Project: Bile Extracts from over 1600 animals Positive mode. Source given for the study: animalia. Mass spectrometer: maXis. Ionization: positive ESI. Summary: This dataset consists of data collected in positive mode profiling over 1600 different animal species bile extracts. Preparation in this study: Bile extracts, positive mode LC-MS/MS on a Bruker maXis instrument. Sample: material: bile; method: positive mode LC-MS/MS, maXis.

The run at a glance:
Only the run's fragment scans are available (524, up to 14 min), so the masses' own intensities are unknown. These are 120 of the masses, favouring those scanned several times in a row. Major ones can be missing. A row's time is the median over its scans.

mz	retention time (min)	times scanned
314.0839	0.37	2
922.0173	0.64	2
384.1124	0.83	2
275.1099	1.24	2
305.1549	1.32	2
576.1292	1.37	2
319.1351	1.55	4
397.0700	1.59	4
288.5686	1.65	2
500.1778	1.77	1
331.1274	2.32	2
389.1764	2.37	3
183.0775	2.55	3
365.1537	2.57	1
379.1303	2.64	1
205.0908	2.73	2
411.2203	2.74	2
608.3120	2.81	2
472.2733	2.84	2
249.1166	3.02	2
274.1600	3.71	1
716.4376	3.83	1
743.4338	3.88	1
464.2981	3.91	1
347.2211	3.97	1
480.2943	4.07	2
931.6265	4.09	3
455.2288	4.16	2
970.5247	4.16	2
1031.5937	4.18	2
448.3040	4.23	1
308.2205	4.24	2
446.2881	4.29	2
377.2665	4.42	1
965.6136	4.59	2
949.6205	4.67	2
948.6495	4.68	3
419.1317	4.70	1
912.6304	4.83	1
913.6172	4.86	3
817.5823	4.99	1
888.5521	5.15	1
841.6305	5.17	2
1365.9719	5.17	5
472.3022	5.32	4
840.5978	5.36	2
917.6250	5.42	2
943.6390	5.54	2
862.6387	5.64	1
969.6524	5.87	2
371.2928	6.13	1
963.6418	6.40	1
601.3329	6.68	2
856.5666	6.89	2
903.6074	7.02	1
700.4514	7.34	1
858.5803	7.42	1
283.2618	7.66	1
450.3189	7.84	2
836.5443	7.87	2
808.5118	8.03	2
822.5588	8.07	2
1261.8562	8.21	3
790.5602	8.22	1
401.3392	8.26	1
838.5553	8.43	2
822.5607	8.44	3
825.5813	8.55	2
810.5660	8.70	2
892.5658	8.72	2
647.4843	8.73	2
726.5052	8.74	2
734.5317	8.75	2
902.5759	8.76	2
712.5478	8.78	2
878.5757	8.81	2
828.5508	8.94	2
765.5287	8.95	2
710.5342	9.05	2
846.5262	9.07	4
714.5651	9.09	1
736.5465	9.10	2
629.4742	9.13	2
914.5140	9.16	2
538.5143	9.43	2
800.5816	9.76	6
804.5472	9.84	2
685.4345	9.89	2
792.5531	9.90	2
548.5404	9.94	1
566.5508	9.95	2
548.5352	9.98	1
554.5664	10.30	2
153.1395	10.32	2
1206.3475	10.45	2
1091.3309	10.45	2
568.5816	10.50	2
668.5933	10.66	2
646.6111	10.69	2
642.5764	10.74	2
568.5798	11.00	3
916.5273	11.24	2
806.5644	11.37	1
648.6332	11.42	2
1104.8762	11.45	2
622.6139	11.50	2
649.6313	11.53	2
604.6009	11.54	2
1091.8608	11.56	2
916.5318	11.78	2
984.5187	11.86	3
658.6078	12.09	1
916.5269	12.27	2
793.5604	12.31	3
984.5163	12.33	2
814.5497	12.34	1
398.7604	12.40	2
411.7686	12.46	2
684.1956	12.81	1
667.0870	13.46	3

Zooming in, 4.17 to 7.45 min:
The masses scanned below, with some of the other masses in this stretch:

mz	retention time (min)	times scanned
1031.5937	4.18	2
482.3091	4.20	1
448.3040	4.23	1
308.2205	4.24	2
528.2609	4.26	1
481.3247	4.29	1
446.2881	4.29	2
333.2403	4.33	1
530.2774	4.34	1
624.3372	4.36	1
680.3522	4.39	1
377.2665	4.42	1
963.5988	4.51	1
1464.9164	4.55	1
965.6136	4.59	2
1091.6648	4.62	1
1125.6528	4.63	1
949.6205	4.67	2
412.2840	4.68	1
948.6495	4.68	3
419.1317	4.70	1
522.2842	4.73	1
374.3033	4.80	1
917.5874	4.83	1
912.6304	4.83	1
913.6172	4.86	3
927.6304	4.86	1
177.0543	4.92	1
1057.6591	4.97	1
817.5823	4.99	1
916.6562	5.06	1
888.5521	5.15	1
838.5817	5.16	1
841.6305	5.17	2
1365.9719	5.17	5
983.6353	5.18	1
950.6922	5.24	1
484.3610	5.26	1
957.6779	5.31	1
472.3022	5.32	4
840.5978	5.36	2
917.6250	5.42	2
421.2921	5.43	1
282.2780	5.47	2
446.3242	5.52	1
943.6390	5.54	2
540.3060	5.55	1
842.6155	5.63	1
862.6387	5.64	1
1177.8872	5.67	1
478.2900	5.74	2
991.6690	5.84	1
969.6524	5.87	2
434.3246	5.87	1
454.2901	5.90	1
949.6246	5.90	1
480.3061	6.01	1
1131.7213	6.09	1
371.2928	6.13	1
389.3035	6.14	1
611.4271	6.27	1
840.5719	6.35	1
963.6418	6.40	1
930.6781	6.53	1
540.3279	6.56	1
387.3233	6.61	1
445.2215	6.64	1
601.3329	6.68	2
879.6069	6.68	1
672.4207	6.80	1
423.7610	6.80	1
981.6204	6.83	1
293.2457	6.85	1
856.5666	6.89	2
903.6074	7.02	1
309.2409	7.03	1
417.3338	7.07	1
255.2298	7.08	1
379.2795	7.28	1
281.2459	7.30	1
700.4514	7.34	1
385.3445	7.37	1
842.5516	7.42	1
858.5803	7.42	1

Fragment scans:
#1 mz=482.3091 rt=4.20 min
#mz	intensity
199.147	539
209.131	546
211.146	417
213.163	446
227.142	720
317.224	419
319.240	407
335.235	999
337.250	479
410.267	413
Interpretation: Ion C26H44NO7+, likely [M+H]+ of C26H43NO7; structure open. Class: Steroids and steroid derivatives.
Chance of each structure for C26H43NO7 [M+H]+: CC(CCC(=O)NCC(=O)O)C1CCC2C3C(O)C(O)C4CC(O)CCC4(C)C3CC(O)C12C (in silico): 0.13; CC(CCC(=O)NCC(=O)O)C1CCC2C3C(O)CC4C(O)C(O)CCC4(C)C3CC(O)C12C: 0.11; CC(CCC(=O)O)C1CCC2C3C(O)CC4CC(O)CC(OC(=O)CN)C4(C)C3CC(O)C12C: 0.04; something else: 0.72
Fragment ions: 199.147: C15H19+; 209.131: C16H17+; 211.146: C16H19+; 213.163: C16H21+; 227.142: C16H19O+; 317.224: C24H29+; 319.240: C24H31+; 335.235: C24H31O+; 337.250: C24H33O+; 410.267: C26H36NO3+

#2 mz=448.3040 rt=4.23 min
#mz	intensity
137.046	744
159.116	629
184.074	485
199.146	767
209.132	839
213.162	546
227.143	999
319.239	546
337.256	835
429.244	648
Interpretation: Formula: undetermined. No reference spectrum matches.

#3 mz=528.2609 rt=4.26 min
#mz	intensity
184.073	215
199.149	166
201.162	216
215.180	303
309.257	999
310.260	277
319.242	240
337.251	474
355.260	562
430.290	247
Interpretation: Ion C26H42NO8S+, likely [M+H]+ of C26H41NO8S; structure open. Class: Steroids and steroid derivatives.
Chance of each structure for C26H41NO8S [M+H]+: CC(CCC(=O)NCC(=O)O)C1CCC2C3CCC4CC(OS(=O)(=O)O)CCC4(C)C3CC(=O)C12C (in silico): 0.21; something else: 0.79
Fragment ions: 199.149: C15H19+; 201.162: C15H21+; 215.180: C16H23+; 309.257: C23H33+; 337.251: C24H33O+; 355.260: C24H35O2+ (loss of C2H7NO6S)

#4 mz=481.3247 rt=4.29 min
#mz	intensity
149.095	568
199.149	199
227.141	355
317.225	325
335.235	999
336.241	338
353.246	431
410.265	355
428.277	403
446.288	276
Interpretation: Tentatively 7-oxo-glycodeoxycholate, CC(CCC(=O)NCC(=O)O)C1CCC2C3C(=O)CC4CC(O)CCC4(C)C3CC(O)C12C (C26H41NO6, [M+NH4]+). Class: Steroids and steroid derivatives.
Chance of each structure for C26H41NO6 [M+NH4]+: 7-oxo-glycodeoxycholate, CC(CCC(=O)NCC(=O)O)C1CCC2C3C(=O)CC4CC(O)CCC4(C)C3CC(O)C12C: 0.63; something else: 0.37
Fragment ions: 149.095: C10H13O+; 199.149: C15H19+; 227.141: C16H19O+; 428.277: C26H38NO4+ (loss of 2 H2O + NH3); 446.288: C26H40NO5+ (loss of H2O + NH3)

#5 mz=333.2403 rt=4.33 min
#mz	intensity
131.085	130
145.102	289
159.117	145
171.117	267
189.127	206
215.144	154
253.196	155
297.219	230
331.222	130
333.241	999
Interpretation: Ion formula C21H33O3+; adduct and structure open. Class: Steroids and steroid derivatives.
Chance of each structure for C21H32O3 [M+H]+: Alfaxalone, CC(=O)C1CCC2C3CCC4CC(O)CCC4(C)C3C(=O)CC12C: 0.38; CC(=O)C1CCC2C3CCC4CCCC(O)C4(C)C3C(=O)CC12C: 0.04; something else: 0.58
Fragment ions: 131.085: C10H11+; 145.102: C11H13+ (loss of C10H20O3); 159.117: C12H15+ (loss of C9H18O3); 171.117: C13H15+ (loss of C8H18O3); 189.127: C13H17O+ (loss of C8H16O2); 215.144: C15H19O+ (loss of C6H14O2); 253.196: C19H25+; 297.219: C21H29O+ (loss of 2 H2O); 333.241: precursor

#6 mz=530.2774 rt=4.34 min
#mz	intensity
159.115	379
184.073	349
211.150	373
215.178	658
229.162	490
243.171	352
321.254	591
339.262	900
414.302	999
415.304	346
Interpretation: Formula: undetermined. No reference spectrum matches.

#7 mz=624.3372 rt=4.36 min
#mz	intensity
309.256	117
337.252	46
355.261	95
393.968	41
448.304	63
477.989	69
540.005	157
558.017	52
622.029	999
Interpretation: Tentative composition C32H50NO11+. This scan alone may not settle the call. Much of the strong signal is not assigned to this ion.

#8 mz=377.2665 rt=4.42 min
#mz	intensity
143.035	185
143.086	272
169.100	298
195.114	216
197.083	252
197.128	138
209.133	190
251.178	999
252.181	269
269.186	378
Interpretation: Ion formula C23H37O4+; adduct and structure open. This scan alone may not settle the call. Much of the strong signal is not assigned to this ion.

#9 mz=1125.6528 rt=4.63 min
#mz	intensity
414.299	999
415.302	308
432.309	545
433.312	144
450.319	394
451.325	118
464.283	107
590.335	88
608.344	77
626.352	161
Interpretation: Tentative composition C54H101N4O16S2+. This ion alone may not settle the call.

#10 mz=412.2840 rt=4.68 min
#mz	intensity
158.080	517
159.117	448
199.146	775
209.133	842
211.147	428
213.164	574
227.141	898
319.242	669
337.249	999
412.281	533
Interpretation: Ion C26H38NO3+, likely [M+H-2H2O]+ of C26H41NO5; structure open. Class: Steroids and steroid derivatives.
Fragment ions: 158.080: C7H12NO3+; 159.117: C12H15+; 209.133: C16H17+; 211.147: C16H19+; 213.164: C16H21+ (loss of C10H17NO3); 227.141: C16H19O+ (loss of C10H19NO2); 319.242: C24H31+ (loss of C2H7NO3); 337.249: C24H33O+ (loss of C2H5NO2); 412.281: precursor

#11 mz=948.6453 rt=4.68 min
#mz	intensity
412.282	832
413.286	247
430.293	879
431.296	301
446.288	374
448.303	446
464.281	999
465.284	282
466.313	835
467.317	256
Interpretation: Tentative composition C52H90N3O12+. This ion alone may not settle the call.

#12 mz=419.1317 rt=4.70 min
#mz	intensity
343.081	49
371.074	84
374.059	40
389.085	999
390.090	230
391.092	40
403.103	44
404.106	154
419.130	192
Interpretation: [M+H]+ of C21H22O9; a weak lead is 7-Hydroxy-3,3',4',5,6,8-hexamethoxyflavone, COc1ccc(-c2oc3c(OC)c(O)c(OC)c(OC)c3c(=O)c2OC)cc1OC or something close to it. Class: Flavonoids.
Fragment ions: 343.081: C18H15O7+ (loss of C3H8O2); 371.074: C19H15O8+; 389.085: C19H17O9+ (loss of C2H6); 403.103: C20H19O9+ (loss of CH4); 419.130: precursor

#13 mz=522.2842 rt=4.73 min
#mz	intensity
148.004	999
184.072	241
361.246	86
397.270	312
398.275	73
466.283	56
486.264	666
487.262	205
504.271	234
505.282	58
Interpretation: Formula C26H45NO6S, ion [M+Na]+. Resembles Taurodeoxycholic acid (CC(CCC(=O)NCCS(=O)(=O)O)C1CCC2C3CCC4CC(O)CCC4(C)C3CC(O)C12C) but not peak for peak; possibly an isomer. The isomer Taurochenodeoxycholic acid (CC(CCC(O)=NCCS(=O)(=O)O)C1CCC2C3C(O)CC4CC(O)CCC4(C)C3CCC12C) fits about as well. Belongs to Lipids and lipid-like molecules / Steroids and steroid derivatives.
Fragment ions: 148.004: C2H7NNaO3S+

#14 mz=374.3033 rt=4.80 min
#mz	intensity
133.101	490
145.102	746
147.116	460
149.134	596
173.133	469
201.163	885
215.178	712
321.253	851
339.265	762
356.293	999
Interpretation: Tentative composition C24H40NO2+.
Chance of each structure: CC(CCC(N)=O)C1CCC2C3CC=C4CC(O)CCC4(C)C3CCC12C as [M+H]+: 0.18; CC(CCC(N)=O)C1CCC2C3C(O)CC4CC(O)CCC4(C)C3CCC12C as [M+H-H2O]+: 0.05; CC(CCC(N)=O)C1CCC2C3CC(O)C4CC(O)CCC4(C)C3CCC12C as [M+H-H2O]+ (in silico): 0.04; something else: 0.73
Fragment ions: 133.101: C10H13+; 145.102: C11H13+; 147.116: C11H15+; 149.134: C11H17+; 173.133: C13H17+; 201.163: C15H21+ (loss of C9H19NO2); 215.178: C16H23+ (loss of C8H17NO2); 339.265: C24H35O+ (loss of H2O + NH3); 356.293: C24H38NO+ (loss of H2O)

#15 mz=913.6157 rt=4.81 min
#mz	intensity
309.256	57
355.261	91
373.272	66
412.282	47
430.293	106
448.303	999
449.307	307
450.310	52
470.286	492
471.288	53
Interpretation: Tentative composition C52H85N2O11+. This scan alone may not settle the call.
Fragment ions: 412.282: C26H38NO3+; 430.293: C26H40NO4+

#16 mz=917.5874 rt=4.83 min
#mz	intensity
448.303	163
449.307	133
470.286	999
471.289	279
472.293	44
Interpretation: Tentative composition C52H82N2NaO10+.

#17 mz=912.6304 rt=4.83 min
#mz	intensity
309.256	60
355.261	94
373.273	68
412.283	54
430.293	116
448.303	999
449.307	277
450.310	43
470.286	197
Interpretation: Ion C52H86N3O10+, likely [2M+NH4]+ of C26H41NO5; structure open. This ion alone may not settle the call.

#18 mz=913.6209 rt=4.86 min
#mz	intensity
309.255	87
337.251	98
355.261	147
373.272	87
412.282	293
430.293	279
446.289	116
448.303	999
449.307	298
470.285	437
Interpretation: Tentative composition C52H85N2O11+. This scan alone may not settle the call.
Chance of each structure for C52H84N2O11 [M+H]+: CC(CCC(=O)NCC(=O)OC1CCC2(C)C(C1)CC(O)C1C2CC(O)C2(C)C(C(C)CCC(=O)NCC(=O)O)CCC12)C1CCC2C3C(O)CC4CC(O)CCC4(C)C3CC(O)C12C: 0.32; something else: 0.68
Fragment ions: 412.282: C26H38NO3+; 430.293: C26H40NO4+; 446.289: C26H40NO5+

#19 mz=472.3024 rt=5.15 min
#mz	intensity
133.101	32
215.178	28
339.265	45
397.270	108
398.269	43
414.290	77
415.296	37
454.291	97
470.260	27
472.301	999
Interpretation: [M+Na]+ of C26H43NO5; a weak lead is glycodeoxycholic acid, CC(CCC(=O)NCC(=O)O)C1CCC2C3CCC4CC(O)CCC4(C)C3CC(O)C12C or something close to it. Class: Steroids and steroid derivatives.
Chance of each structure for C26H43NO5 [M+Na]+: glycodeoxycholic acid, CC(CCC(=O)NCC(=O)O)C1CCC2C3CCC4CC(O)CCC4(C)C3CC(O)C12C: 0.28; something else: 0.72
Fragment ions: 133.101: C10H13+; 397.270: C24H38NaO3+ (loss of C2H5NO2); 454.291: C26H41NNaO4+ (loss of H2O); 472.301: precursor

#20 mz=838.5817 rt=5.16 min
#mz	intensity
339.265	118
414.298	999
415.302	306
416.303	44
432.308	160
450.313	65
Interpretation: Tentative composition C50H80NO9+. This ion alone may not settle the call.
Fragment ions: 339.265: C24H35O+; 414.298: C26H40NO3+; 432.308: C26H42NO4+; 450.313: C33H40N+

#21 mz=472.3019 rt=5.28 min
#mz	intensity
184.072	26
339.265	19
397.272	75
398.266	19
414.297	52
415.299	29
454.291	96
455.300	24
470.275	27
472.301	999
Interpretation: Tentative composition C26H43NNaO5+. Class: Steroids and steroid derivatives.
Chance of each structure for C26H43NO5 [M+Na]+: Glycohyodeoxycholic acid, CC(CCC(=O)NCC(=O)O)C1CCC2C3CC(O)C4CC(O)CCC4(C)C3CCC12C: 0.21; glycodeoxycholic acid, CC(CCC(=O)NCC(=O)O)C1CCC2C3CCC4CC(O)CCC4(C)C3CC(O)C12C: 0.16; something else: 0.63
Fragment ions: 397.272: C24H38NaO3+ (loss of C2H5NO2); 454.291: C26H41NNaO4+ (loss of H2O); 472.301: precursor

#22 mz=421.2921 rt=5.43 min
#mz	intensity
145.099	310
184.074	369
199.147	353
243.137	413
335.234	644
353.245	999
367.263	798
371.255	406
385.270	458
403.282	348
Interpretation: C25H40O5, [M+H]+: COC(=O)CCC(C)C1CCC2C3C(O)CC4CC(O)CCC4(C)C3CC(=O)C12C or an isomer (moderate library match). Class: Steroids and steroid derivatives.
Fragment ions: 199.147: C15H19+; 335.234: C24H31O+; 353.245: C24H33O2+; 367.263: C25H35O2+ (loss of 3 H2O); 371.255: C24H35O3+; 385.270: C25H37O3+ (loss of 2 H2O)

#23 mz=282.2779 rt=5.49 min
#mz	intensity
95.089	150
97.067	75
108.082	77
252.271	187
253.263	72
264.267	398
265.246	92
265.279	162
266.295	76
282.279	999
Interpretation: Ion C18H36NO+, likely [M+H]+ of C18H35NO; structure open.

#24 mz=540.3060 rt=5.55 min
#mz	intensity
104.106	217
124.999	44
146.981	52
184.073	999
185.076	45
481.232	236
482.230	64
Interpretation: Ion formula C26H48NNaO7P+; adduct and structure open. Class: Glycerophospholipids.
Fragment ions: 104.106: C5H14NO+; 146.981: C2H5NaO4P+; 481.232: C23H39NaO7P+ (loss of C3H9N); 482.230: C22H38NNaO7P+ (loss of C4H10)

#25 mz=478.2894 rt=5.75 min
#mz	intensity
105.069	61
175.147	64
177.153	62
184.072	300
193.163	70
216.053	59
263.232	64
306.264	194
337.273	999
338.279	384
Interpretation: Tentative composition C23H45NO7P+. Class: Glycerophospholipids.
Fragment ions: 105.069: C8H9+; 175.147: C13H19+; 306.264: C16H36NO4+ (loss of C7H9O3P); 337.273: C21H37O3+ (loss of C2H8NO4P)

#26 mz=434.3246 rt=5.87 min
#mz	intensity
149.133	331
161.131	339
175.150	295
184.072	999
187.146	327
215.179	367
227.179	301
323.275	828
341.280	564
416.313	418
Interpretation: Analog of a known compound (CC(CCC(=O)N(C)CC(=O)O)C1CCC2C3CCC4CC(O)CCC4(C)C3CCC12C); mass difference -14.0157, -CH2. So [M+H]+ of C26H43NO4. The link is tentative.
Fragment ions: 149.133: C11H17+; 161.131: C12H17+; 187.146: C14H19+; 215.179: C16H23+; 227.179: C17H23+; 323.275: C24H35+; 341.280: C24H37O+ (loss of C2H7NO3); 416.313: C26H42NO3+ (loss of H2O)

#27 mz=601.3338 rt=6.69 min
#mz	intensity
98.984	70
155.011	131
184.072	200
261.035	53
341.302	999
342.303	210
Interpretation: Probably LPI 18:0, C27H53O12P, as [M+H]+.
Fragment ions: 98.984: H4O4P+; 155.011: C3H8O5P+; 341.302: C21H41O3+

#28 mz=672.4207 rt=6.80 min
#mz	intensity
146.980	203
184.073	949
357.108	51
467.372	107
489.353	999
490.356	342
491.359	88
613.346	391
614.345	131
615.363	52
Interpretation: Ion formula C33H64NNaO9P+; adduct and structure open. Class: Glycerophospholipids.
Fragment ions: 613.346: C30H55NaO9P+ (loss of C3H9N); 614.345: C29H54NNaO9P+ (loss of C4H10); 615.363: C30H57NaO9P+ (loss of C3H7N)

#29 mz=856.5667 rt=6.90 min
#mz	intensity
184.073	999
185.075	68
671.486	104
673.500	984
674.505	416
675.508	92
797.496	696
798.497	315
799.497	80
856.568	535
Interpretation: Tentative composition C44H84NNaO11P+.
Fragment ions: 797.496: C41H75NaO11P+ (loss of C3H9N); 856.568: precursor

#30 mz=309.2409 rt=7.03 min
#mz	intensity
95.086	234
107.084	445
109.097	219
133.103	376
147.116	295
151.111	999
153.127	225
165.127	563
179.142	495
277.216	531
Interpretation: Ion formula C19H33O3+; adduct and structure open. Class: Fatty Acyls.
Fragment ions: 95.086: C7H11+; 107.084: C8H11+; 133.103: C10H13+ (loss of C9H20O3); 147.116: C11H15+ (loss of C8H18O3); 151.111: C10H15O+ (loss of C9H18O2); 153.127: C10H17O+ (loss of C9H16O2); 165.127: C11H17O+ (loss of C8H16O2); 179.142: C12H19O+ (loss of C7H14O2); 277.216: C18H29O2+ (loss of CH4O)

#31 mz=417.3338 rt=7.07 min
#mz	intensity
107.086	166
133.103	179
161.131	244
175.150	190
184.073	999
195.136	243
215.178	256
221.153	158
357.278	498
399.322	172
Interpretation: Neutral losses: H2O to 399.322. Small ions: 107.086 C8H11+. Formula: undetermined. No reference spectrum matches.

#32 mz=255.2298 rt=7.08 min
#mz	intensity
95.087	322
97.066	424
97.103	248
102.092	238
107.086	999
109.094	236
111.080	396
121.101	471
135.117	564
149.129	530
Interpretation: Ion C16H31O2+, likely [M+H]+ of C16H30O2; structure open. This scan alone may not settle the call.
Fragment ions: 97.066: C6H9O+ (loss of C10H22O); 107.086: C8H11+; 111.080: C7H11O+ (loss of C9H20O); 121.101: C9H13+; 135.117: C10H15+

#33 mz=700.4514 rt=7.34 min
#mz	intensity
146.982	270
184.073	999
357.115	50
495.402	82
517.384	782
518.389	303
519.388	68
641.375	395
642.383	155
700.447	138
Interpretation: Ion formula C35H68NNaO9P+; adduct and structure open. Class: Glycerophospholipids.
Fragment ions: 146.982: C2H5NaO4P+; 641.375: C32H59NaO9P+ (loss of C3H9N); 700.447: precursor

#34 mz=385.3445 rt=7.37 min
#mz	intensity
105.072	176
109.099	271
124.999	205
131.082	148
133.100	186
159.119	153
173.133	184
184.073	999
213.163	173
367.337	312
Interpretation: Small ions: 173.133 C13H17+. Formula: undetermined. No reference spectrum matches.

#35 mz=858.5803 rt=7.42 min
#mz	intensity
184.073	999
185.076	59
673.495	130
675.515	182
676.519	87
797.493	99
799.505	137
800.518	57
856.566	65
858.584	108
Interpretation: Tentative composition C48H84NNaO8P+. What was isolated is the M+2 isotope of that ion.

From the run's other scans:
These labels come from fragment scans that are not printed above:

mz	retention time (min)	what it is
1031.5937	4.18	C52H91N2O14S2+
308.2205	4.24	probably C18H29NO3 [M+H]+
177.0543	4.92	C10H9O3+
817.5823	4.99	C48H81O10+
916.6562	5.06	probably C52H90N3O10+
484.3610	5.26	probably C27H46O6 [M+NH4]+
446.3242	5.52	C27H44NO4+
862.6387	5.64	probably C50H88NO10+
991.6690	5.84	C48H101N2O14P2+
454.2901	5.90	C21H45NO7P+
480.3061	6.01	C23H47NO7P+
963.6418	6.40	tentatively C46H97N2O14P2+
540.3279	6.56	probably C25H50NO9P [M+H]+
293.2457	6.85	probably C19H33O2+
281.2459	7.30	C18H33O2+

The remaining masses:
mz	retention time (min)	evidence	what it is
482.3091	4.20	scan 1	probably C26H43NO7 [M+H]+
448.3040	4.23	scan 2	not assigned
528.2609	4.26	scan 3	probably C26H41NO8S [M+H]+
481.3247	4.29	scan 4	tentatively 7-oxo-glycodeoxycholate, C26H41NO6 [M+NH4]+
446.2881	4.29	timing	probably [M+H-H2O]+ of the molecule that gives 481.3247 (tentatively 7-oxo-glycodeoxycholate)
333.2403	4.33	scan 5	C21H33O3+
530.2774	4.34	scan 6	not assigned
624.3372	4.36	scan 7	tentatively C32H50NO11+ (the spectrum may be mixed)
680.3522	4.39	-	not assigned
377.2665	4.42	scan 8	probably C23H37O4+ (the spectrum may be mixed)
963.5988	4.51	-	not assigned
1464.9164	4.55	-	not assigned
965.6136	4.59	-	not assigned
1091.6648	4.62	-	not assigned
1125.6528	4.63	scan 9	tentatively C54H101N4O16S2+
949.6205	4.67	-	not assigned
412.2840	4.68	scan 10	probably C26H41NO5 [M+H-2H2O]+
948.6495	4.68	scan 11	tentatively C52H90N3O12+
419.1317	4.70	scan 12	tentatively 7-Hydroxy-3,3',4',5,6,8-hexamethoxyflavone or an isomer, C21H22O9 [M+H]+
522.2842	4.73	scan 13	tentatively Taurodeoxycholic acid or an isomer, C26H45NO6S [M+Na]+
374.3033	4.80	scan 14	tentatively C24H40NO2+
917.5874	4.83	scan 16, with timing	probably [2M+Na]+ of the molecule that gives 912.6304 (C26H41NO5)
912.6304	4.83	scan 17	probably C26H41NO5 [2M+NH4]+
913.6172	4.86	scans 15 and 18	tentatively C52H85N2O11+
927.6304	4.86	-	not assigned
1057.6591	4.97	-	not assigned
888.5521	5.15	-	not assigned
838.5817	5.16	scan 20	tentatively C50H80NO9+
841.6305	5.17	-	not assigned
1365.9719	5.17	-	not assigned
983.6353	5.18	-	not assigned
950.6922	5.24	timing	probably [2M+NH4]+ of the molecule that gives 484.3610 (C27H46O6)
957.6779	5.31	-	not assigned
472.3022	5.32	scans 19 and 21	tentatively glycodeoxycholic acid or an isomer, C26H43NO5 [M+Na]+
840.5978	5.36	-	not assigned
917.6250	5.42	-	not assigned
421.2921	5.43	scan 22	tentatively COC(=O)CCC(C)C1CCC2C3C(O)CC4CC(O)CCC4(C)C3CC(=O)C12C or an isomer, C25H40O5 [M+H]+
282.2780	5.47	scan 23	probably C18H35NO [M+H]+
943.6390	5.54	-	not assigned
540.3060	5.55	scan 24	C26H48NNaO7P+
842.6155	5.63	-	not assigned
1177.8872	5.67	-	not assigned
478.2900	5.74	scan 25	tentatively C23H45NO7P+
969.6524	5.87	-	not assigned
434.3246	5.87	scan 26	probably C26H43NO4 [M+H]+
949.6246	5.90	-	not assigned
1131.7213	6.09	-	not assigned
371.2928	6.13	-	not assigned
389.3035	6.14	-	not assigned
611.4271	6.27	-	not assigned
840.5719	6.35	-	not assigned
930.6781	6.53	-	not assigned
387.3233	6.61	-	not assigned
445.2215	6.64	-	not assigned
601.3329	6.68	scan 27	likely LPI 18:0, C27H53O12P [M+H]+
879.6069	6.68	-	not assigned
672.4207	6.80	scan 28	C33H64NNaO9P+
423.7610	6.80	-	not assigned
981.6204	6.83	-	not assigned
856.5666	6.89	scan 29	tentatively C44H84NNaO11P+
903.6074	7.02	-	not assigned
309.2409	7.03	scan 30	C19H33O3+
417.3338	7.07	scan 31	not assigned
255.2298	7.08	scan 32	probably C16H30O2 [M+H]+
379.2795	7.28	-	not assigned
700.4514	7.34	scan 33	C35H68NNaO9P+
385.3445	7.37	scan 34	not assigned
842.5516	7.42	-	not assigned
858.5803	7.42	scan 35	perhaps an isotope peak of C48H84NNaO8P+

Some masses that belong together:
- At 4.29 min, 2 masses probably come from one molecule, tentatively 7-oxo-glycodeoxycholate (C26H41NO6): 481.3247 [M+NH4]+ and 446.2881 [M+H-H2O]+.
- At 4.83 min, 2 masses probably come from one molecule, C26H41NO5: 912.6304 [2M+NH4]+ and 917.5874 [2M+Na]+.
- At 5.26 min, 2 masses probably come from one molecule, C27H46O6: 484.3610 [M+NH4]+ and 950.6922 [2M+NH4]+.